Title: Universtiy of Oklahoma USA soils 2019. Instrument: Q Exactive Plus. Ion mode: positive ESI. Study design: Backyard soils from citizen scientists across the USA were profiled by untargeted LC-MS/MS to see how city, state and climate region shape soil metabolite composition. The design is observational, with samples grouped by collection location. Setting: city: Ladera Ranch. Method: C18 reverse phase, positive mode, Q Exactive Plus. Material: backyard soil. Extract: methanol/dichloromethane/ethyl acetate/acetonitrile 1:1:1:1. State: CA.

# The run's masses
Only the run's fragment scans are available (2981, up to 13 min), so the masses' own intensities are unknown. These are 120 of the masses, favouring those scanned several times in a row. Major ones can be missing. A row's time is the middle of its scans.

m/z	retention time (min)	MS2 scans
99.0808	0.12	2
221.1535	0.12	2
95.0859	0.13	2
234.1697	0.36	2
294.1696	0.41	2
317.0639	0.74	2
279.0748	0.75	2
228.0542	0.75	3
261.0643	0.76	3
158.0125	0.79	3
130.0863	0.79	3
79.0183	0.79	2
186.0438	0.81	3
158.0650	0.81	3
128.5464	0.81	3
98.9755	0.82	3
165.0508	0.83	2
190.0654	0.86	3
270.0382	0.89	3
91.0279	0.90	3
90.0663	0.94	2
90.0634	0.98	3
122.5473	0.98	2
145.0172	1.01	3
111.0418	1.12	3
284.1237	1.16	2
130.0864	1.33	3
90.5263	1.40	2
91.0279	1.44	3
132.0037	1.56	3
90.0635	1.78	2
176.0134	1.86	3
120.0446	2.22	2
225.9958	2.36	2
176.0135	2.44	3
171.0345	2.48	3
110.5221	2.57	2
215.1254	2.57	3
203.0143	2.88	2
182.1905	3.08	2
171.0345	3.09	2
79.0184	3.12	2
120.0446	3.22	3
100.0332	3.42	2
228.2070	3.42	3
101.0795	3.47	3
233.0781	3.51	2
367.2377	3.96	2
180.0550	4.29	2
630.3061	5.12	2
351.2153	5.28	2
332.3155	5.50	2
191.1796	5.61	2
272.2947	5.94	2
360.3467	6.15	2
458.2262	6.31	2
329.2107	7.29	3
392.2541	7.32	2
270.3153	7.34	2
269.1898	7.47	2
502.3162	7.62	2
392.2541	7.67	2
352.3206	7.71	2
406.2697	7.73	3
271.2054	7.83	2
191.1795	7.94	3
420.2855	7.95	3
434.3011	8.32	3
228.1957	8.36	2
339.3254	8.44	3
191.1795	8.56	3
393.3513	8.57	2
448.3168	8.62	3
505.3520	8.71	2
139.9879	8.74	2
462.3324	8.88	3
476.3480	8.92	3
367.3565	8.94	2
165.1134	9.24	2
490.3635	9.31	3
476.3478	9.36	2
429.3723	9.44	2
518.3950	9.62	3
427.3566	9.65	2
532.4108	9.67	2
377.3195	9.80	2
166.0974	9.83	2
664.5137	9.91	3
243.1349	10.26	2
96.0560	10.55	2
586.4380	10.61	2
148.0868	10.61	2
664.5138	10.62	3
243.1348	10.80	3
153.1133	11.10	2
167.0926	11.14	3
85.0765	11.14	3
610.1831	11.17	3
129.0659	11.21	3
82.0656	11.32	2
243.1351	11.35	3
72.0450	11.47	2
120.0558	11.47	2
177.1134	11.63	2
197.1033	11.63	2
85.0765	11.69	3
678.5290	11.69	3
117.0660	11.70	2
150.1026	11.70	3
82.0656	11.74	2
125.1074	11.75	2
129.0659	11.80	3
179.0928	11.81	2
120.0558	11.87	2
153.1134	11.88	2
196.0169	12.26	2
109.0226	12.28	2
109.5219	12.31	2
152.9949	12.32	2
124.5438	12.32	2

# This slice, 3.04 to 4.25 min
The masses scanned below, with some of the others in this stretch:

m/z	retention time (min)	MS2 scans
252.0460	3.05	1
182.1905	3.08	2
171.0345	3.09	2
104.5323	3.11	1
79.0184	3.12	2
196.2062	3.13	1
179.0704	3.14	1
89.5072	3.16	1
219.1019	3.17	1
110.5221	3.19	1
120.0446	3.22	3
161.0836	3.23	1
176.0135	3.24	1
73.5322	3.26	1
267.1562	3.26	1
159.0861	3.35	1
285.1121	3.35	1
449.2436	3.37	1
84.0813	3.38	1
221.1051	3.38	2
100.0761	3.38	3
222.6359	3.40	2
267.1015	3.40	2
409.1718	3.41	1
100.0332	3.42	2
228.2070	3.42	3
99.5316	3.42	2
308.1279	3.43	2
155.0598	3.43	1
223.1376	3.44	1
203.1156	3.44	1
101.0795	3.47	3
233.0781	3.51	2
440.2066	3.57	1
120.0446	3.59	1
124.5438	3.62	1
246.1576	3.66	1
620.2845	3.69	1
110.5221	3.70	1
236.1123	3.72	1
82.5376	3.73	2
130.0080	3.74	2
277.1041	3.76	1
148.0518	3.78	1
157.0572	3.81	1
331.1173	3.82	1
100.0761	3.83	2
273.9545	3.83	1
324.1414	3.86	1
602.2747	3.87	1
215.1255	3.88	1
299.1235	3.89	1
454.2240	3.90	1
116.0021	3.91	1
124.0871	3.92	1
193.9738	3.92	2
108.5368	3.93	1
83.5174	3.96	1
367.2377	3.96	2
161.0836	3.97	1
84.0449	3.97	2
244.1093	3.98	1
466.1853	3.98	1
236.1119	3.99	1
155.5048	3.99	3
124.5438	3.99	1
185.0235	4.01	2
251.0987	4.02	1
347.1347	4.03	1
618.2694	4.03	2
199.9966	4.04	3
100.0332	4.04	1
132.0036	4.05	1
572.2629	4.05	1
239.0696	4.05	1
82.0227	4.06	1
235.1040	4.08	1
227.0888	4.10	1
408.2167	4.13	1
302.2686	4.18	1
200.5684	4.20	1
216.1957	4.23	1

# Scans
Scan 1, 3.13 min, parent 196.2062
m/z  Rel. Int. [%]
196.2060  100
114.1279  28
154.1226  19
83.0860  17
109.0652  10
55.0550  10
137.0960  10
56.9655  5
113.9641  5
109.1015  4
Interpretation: Tentatively N,N-Dicyclohexylmethylamine, CN(C1CCCCC1)C1CCCCC1 or a related isomer (C13H25N, [M+H]+).
Peak formulas, by exact mass: 196.2060: precursor; 114.1279: C7H16N+ (C6H10 lost); 109.1015: C8H13+ (C5H13N lost); 83.0860: C6H11+; 55.0550: C4H7+
Structure candidates for C13H25N [M+H]+, most likely first: 26% N,N-Dicyclohexylmethylamine, CN(C1CCCCC1)C1CCCCC1; 74% other

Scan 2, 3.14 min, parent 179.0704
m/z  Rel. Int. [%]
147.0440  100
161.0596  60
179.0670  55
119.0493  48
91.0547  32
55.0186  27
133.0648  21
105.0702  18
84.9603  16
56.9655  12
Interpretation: [M+H]+ of Coniferyl aldehyde (C10H10O3); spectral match. COc1cc(C=CC=O)ccc1O. Compound class: Benzenoids / Phenols.
Peak formulas, by exact mass: 161.0596: C10H9O2+ (H2O lost); 147.0440: C9H7O2+ coumaroyl acylium; 133.0648: C9H9O+ (CH2O2 lost); 119.0493: C8H7O+ (C2H4O2 lost); 105.0702: C8H9+ (C2H2O3 lost); 91.0547: C7H7+ benzyl/tropylium; 55.0186: C3H3O+

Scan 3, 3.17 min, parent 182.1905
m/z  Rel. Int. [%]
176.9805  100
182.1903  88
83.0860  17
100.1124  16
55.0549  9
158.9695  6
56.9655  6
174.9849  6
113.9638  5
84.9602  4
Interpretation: By mass alone: 100.1124 C6H14N+, 83.0860 C6H11+, 55.0549 C4H7+.

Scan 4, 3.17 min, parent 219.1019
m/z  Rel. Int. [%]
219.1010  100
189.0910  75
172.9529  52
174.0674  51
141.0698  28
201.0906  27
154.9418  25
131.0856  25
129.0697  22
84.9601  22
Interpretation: The ion is C13H15O3+.
Peak formulas, by exact mass: 219.1010: precursor; 201.0906: C13H13O2+ (H2O lost); 189.0910: C12H13O2+ (CH2O lost); 174.0674: C11H10O2+•; 141.0698: C11H9+ (C2H6O3 lost); 131.0856: C10H11+ (C3H4O3 lost); 129.0697: C10H9+ (C3H6O3 lost)

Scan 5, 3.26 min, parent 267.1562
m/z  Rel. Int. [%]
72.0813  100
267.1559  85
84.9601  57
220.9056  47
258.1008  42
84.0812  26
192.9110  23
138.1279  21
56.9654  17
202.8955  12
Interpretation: By mass alone: 84.0812 C5H10N+, 72.0813 C4H10N+. Commonly read as 84.0812 (lysine or pipecolate immonium), though other structures fit.

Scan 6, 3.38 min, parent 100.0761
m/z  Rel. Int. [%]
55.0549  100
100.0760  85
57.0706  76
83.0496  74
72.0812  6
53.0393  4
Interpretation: The ion is C5H10NO+.
Peak formulas, by exact mass: 100.0760: precursor; 83.0496: C5H7O+ (NH3 lost); 72.0812: C4H10N+ (CO lost); 57.0706: C4H9+ (HNCO lost); 55.0549: C4H7+ (CH3NO lost)

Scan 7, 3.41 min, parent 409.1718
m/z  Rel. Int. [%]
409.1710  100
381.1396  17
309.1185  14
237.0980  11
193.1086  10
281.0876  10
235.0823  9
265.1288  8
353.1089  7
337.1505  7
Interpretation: Ranked ion formulas (unconfirmed): C18H25N4O7+ 0.29. Losses from the precursor: C4H8 to 353.1089.

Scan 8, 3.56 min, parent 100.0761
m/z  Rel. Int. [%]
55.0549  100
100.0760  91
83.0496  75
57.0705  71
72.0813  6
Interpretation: The ion is C5H10NO+.
Peak formulas, by exact mass: 100.0760: precursor; 83.0496: C5H7O+ (NH3 lost); 72.0813: C4H10N+ (CO lost); 57.0705: C4H9+ (HNCO lost); 55.0549: C4H7+ (CH3NO lost)

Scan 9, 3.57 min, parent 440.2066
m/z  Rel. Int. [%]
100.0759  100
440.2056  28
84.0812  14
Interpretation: C25H30NO6+ fits the precursor's mass; [M+H]+ of C25H29NO6. Structure not assigned.
Peak formulas, by exact mass: 440.2056: precursor; 100.0759: C5H10NO+; 84.0812: C5H10N+

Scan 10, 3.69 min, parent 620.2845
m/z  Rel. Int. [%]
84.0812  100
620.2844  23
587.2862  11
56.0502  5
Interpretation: Ranked ion formulas (unconfirmed): C35H42NO9+ 0.29. By mass alone: 84.0812 C5H10N+. Commonly read as 84.0812 (lysine or pipecolate immonium), though other structures fit.

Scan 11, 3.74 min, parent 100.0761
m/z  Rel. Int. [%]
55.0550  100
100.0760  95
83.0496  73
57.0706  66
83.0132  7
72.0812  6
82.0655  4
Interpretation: The ion is C5H10NO+.
Peak formulas, by exact mass: 100.0760: precursor; 83.0496: C5H7O+ (NH3 lost); 82.0655: C5H8N+ (H2O lost); 72.0812: C4H10N+ (CO lost); 57.0706: C4H9+ (HNCO lost); 55.0550: C4H7+ (CH3NO lost)

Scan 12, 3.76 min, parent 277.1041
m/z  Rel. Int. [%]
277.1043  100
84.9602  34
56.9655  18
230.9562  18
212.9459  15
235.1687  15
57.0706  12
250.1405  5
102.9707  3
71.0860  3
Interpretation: Tentative composition C10H17N2O7+. This spectrum alone may not be enough to confirm it.

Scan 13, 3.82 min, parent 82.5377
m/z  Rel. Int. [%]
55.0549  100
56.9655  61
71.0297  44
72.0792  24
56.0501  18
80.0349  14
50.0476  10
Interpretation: No confident match or formula.

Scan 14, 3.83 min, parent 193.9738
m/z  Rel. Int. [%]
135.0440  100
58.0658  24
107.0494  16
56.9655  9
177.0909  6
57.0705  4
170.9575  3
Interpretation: Not annotated.

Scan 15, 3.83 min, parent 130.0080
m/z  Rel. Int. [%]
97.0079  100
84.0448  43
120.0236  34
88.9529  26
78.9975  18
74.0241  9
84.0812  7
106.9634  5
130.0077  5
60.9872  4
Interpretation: No confident match or formula.

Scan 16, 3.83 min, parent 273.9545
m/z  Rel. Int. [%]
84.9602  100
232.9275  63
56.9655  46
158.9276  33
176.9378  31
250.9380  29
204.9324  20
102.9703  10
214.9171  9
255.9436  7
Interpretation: Likely inorganic or metal-containing ion.

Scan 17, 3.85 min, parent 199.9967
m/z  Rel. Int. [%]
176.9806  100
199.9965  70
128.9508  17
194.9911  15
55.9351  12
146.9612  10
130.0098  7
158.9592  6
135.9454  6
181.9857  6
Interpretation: Likely inorganic or metal-containing ion.

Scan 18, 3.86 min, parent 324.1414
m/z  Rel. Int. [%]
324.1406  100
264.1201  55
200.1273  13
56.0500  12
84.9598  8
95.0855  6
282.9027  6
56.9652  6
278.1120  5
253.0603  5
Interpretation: Losses from the precursor: C2H4O2 to 264.1201. By mass alone: 95.0855 C7H11+, 56.0500 C3H6N+.

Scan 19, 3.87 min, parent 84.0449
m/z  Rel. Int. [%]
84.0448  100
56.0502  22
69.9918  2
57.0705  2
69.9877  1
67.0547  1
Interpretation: Losses from the precursor: CO to 56.0502. By mass alone: 56.0502 C3H6N+.

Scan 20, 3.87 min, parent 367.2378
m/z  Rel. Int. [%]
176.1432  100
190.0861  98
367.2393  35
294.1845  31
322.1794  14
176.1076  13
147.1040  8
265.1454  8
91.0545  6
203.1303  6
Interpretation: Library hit: 2-Benzyl-2-dimethylamino-1-(4-morpholinophenyl)-1-butanone; C23H30N2O2; [M+H]+; CCC(Cc1ccccc1)(C(=O)c1ccc(N2CCOCC2)cc1)N(C)C.
Peak formulas, by exact mass: 367.2393: precursor; 322.1794: C21H24NO2+ (C2H7N lost); 294.1845: C20H24NO+ (C3H7NO lost); 190.0861: C11H12NO2+ (piece *C(=O)c1ccc(N2CCOCC2)cc1); 176.1432: C12H18N+ (piece *C(CC)(Cc1ccccc1)N(C)C); 176.1076: C11H14NO+

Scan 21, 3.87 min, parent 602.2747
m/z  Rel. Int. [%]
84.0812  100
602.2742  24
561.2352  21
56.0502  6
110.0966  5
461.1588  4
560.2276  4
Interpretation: Ranked ion formulas (unconfirmed): C35H40NO8+ 0.48. By mass alone: 84.0812 C5H10N+. Commonly read as 84.0812 (lysine or pipecolate immonium), though other structures fit.

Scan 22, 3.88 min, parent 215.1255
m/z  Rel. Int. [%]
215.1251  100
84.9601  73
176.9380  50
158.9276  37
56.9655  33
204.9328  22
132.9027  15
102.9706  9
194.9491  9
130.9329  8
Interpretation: Likely inorganic or metal-containing ion.

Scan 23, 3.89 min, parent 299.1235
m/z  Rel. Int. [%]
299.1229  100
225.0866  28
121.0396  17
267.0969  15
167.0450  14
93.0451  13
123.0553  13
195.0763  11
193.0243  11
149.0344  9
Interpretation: Tentative composition C13H19N2O6+.
Peak formulas, by exact mass: 299.1229: precursor; 267.0969: C12H15N2O5+ (CH4O lost); 225.0866: C10H13N2O4+ (C3H6O2 lost); 195.0763: C9H11N2O3+; 167.0450: C7H7N2O3+; 149.0344: C7H5N2O2+; 123.0553: C6H7N2O+; 121.0396: C6H5N2O+; 93.0451: C5H5N2+
Structure candidates for C13H18N2O6 [M+H]+, most likely first: 28% CCOC(=O)C12CNC(=O)C(C(=O)OCC)(CNC1=O)C2; 72% other

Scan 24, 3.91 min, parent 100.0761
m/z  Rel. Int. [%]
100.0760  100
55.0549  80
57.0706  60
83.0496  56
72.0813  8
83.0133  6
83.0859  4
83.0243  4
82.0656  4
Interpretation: The ion is C5H10NO+.
Peak formulas, by exact mass: 100.0760: precursor; 83.0496: C5H7O+ (NH3 lost); 82.0656: C5H8N+ (H2O lost); 72.0813: C4H10N+ (CO lost); 57.0706: C4H9+ (HNCO lost); 55.0549: C4H7+ (CH3NO lost)

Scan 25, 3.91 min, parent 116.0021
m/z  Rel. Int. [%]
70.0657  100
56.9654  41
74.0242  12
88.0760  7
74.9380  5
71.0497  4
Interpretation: No confident match or formula.

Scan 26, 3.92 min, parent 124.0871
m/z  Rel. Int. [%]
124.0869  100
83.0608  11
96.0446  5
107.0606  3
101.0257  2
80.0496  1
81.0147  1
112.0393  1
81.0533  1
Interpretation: The ion is C6H10N3+. Likely class: Diazines.
Peak formulas, by exact mass: 124.0869: precursor; 107.0606: C6H7N2+ (NH3 lost); 83.0608: C4H7N2+ (C2H3N lost); 80.0496: C5H6N+ (CH4N2 lost)

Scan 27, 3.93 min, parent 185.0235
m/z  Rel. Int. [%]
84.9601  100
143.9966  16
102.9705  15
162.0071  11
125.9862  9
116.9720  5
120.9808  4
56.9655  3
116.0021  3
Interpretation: Likely calcium adduct ion: CaC5H9N2O3+.

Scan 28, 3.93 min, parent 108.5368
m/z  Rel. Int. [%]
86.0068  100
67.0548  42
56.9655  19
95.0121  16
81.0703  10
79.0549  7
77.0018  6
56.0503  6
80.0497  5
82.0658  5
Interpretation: No annotation.

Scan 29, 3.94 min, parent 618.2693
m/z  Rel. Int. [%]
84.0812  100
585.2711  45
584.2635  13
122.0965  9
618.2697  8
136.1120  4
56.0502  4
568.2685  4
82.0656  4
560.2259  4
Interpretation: Ranked ion formulas (unconfirmed): C35H40NO9+ 0.44. By mass alone: 122.0965 C8H12N+, 84.0812 C5H10N+. Commonly read as 84.0812 (lysine or pipecolate immonium), though other structures fit.

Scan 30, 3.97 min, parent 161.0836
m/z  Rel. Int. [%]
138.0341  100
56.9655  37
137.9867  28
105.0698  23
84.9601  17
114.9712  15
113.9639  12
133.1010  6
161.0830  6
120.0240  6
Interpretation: By mass alone: 105.0698 C8H9+.

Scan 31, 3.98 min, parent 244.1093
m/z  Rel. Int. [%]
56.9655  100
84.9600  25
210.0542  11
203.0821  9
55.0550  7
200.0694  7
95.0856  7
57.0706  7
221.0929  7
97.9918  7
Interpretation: By mass alone: 95.0856 C7H11+.

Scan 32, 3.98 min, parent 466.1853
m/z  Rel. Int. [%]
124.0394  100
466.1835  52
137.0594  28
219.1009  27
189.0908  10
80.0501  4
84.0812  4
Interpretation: Ranked ion formulas (unconfirmed): C26H28NO7+ 0.83; C18H32N3O9S+ 0.10. Top candidate: [M+H]+ of C26H27NO7. Assuming C26H28NO7+: fragments: 219.1009 C13H15O3+, 189.0908 C12H13O2+, 137.0594 C8H9O2+, 124.0394 C6H6NO2+.

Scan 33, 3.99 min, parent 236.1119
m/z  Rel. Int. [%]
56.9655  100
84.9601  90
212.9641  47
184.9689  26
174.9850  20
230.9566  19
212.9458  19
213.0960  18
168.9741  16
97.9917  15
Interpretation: Unknown.

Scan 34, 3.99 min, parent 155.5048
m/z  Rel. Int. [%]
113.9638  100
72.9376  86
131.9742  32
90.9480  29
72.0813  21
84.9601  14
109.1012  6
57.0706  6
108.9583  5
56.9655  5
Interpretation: Likely inorganic or metal-containing ion.

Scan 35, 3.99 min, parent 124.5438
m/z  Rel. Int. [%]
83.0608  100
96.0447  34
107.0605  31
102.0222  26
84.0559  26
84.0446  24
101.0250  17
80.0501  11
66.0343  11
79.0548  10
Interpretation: No annotation.

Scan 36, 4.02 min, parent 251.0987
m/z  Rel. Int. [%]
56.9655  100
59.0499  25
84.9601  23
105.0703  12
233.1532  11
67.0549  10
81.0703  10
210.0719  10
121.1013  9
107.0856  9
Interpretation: By mass alone: 81.0703 C6H9+.

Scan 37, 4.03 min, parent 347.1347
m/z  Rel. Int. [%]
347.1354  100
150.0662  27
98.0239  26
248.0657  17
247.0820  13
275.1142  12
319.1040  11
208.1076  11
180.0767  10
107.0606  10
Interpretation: Ion C16H19N4O5+, likely [M+H]+ of C16H18N4O5; structure open.
Peak formulas, by exact mass: 347.1354: precursor; 319.1040: C14H15N4O5+ (C2H4 lost); 275.1142: C13H15N4O3+ (C3H4O2 lost); 247.0820: C11H11N4O3+; 208.1076: C10H14N3O2+; 180.0767: C8H10N3O2+; 150.0662: C7H8N3O+; 107.0606: C6H7N2+; 98.0239: C4H4NO2+

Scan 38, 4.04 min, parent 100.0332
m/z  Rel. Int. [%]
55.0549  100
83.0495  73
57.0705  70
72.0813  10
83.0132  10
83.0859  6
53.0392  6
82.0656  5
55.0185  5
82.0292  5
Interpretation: By mass alone: 55.0549 C4H7+, 53.0392 C4H5+.

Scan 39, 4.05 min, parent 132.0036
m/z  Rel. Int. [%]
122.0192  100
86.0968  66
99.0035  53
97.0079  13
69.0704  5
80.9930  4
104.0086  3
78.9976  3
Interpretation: Likely magnesium adduct ion: MgC4H5O2Na+.

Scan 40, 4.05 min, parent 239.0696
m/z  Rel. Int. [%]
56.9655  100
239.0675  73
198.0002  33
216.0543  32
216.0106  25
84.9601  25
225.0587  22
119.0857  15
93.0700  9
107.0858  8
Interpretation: By mass alone: 119.0857 C9H11+, 93.0700 C7H9+.

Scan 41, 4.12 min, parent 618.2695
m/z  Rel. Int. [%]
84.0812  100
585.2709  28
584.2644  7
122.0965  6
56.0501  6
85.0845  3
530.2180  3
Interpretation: Ranked ion formulas (unconfirmed): C35H40NO9+ 0.46. By mass alone: 122.0965 C8H12N+, 84.0812 C5H10N+, 56.0501 C3H6N+. Commonly read as 84.0812 (lysine or pipecolate immonium), though other structures fit.

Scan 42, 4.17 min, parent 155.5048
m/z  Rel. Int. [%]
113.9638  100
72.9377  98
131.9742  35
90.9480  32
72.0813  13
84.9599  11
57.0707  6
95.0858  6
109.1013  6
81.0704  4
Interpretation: Likely inorganic or metal-containing ion.

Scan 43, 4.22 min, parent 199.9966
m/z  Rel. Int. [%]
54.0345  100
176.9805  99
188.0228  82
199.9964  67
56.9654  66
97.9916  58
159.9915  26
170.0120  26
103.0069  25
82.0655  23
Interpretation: Likely inorganic or metal-containing ion. This scan alone may not settle the call.

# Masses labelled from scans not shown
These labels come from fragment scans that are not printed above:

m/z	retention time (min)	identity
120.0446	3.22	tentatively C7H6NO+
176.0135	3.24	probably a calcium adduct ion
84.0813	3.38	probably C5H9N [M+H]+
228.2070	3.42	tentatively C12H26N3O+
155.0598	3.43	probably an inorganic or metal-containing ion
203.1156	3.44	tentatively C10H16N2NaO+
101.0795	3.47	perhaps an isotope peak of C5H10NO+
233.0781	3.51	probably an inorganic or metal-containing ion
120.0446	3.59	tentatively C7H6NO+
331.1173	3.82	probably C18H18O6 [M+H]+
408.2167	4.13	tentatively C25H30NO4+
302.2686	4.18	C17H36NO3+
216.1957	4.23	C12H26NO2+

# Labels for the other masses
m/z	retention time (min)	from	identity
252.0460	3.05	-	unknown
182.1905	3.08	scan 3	unknown
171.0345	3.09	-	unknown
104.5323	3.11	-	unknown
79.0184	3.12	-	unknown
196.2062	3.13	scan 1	tentatively N,N-Dicyclohexylmethylamine or an isomer, C13H25N [M+H]+, usually a lab contaminant
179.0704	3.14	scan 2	putatively Coniferyl aldehyde, C10H10O3 [M+H]+
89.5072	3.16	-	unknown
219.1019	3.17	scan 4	C13H15O3+
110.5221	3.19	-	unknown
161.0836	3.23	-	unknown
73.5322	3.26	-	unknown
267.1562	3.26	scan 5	unknown
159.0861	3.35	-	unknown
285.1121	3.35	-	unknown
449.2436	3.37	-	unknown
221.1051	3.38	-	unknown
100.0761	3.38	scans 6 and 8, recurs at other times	C5H10NO+ (perhaps background, or a peak's tail)
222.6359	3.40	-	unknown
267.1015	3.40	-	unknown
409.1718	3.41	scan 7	unknown
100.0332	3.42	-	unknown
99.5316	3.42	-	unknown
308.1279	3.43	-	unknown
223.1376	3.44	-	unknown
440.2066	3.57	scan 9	probably C25H29NO6 [M+H]+
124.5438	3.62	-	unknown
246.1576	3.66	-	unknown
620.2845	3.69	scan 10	unknown
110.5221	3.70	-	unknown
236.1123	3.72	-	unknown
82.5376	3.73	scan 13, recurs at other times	unknown (perhaps background, or a peak's tail)
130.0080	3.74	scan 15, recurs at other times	unknown (perhaps background, or a peak's tail)
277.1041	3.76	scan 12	tentatively C10H17N2O7+
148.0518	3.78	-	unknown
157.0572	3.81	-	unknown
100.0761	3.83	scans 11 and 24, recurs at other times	C5H10NO+ (perhaps background, or a peak's tail)
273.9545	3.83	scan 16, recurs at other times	probably an inorganic or metal-containing ion (perhaps background, or a peak's tail)
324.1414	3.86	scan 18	unknown
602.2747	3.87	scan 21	unknown
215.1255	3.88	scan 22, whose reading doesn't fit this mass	unknown
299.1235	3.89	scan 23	tentatively C13H19N2O6+
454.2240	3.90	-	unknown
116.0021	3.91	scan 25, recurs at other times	unknown (perhaps background, or a peak's tail)
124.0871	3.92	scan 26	C6H10N3+
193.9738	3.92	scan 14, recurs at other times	unknown (perhaps background, or a peak's tail)
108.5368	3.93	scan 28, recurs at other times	unknown (perhaps background, or a peak's tail)
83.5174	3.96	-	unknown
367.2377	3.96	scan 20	putatively 2-Benzyl-2-dimethylamino-1-(4-morpholinophenyl)-1-butanone, C23H30N2O2 [M+H]+, usually a lab contaminant
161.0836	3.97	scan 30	unknown
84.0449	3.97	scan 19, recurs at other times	unknown (perhaps background, or a peak's tail)
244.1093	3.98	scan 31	unknown
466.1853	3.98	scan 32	unknown
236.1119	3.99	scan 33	unknown
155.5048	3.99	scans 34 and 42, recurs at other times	probably an inorganic or metal-containing ion (perhaps background, or a peak's tail)
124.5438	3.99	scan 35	unknown
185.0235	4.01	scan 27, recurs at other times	probably a calcium adduct ion (perhaps background, or a peak's tail)
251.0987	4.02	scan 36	unknown
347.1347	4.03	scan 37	probably C16H18N4O5 [M+H]+
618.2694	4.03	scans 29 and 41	unknown
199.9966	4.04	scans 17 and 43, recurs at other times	probably an inorganic or metal-containing ion (perhaps background, or a peak's tail)
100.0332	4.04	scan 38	unknown
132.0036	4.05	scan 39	probably a magnesium adduct ion
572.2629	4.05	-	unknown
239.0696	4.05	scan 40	unknown
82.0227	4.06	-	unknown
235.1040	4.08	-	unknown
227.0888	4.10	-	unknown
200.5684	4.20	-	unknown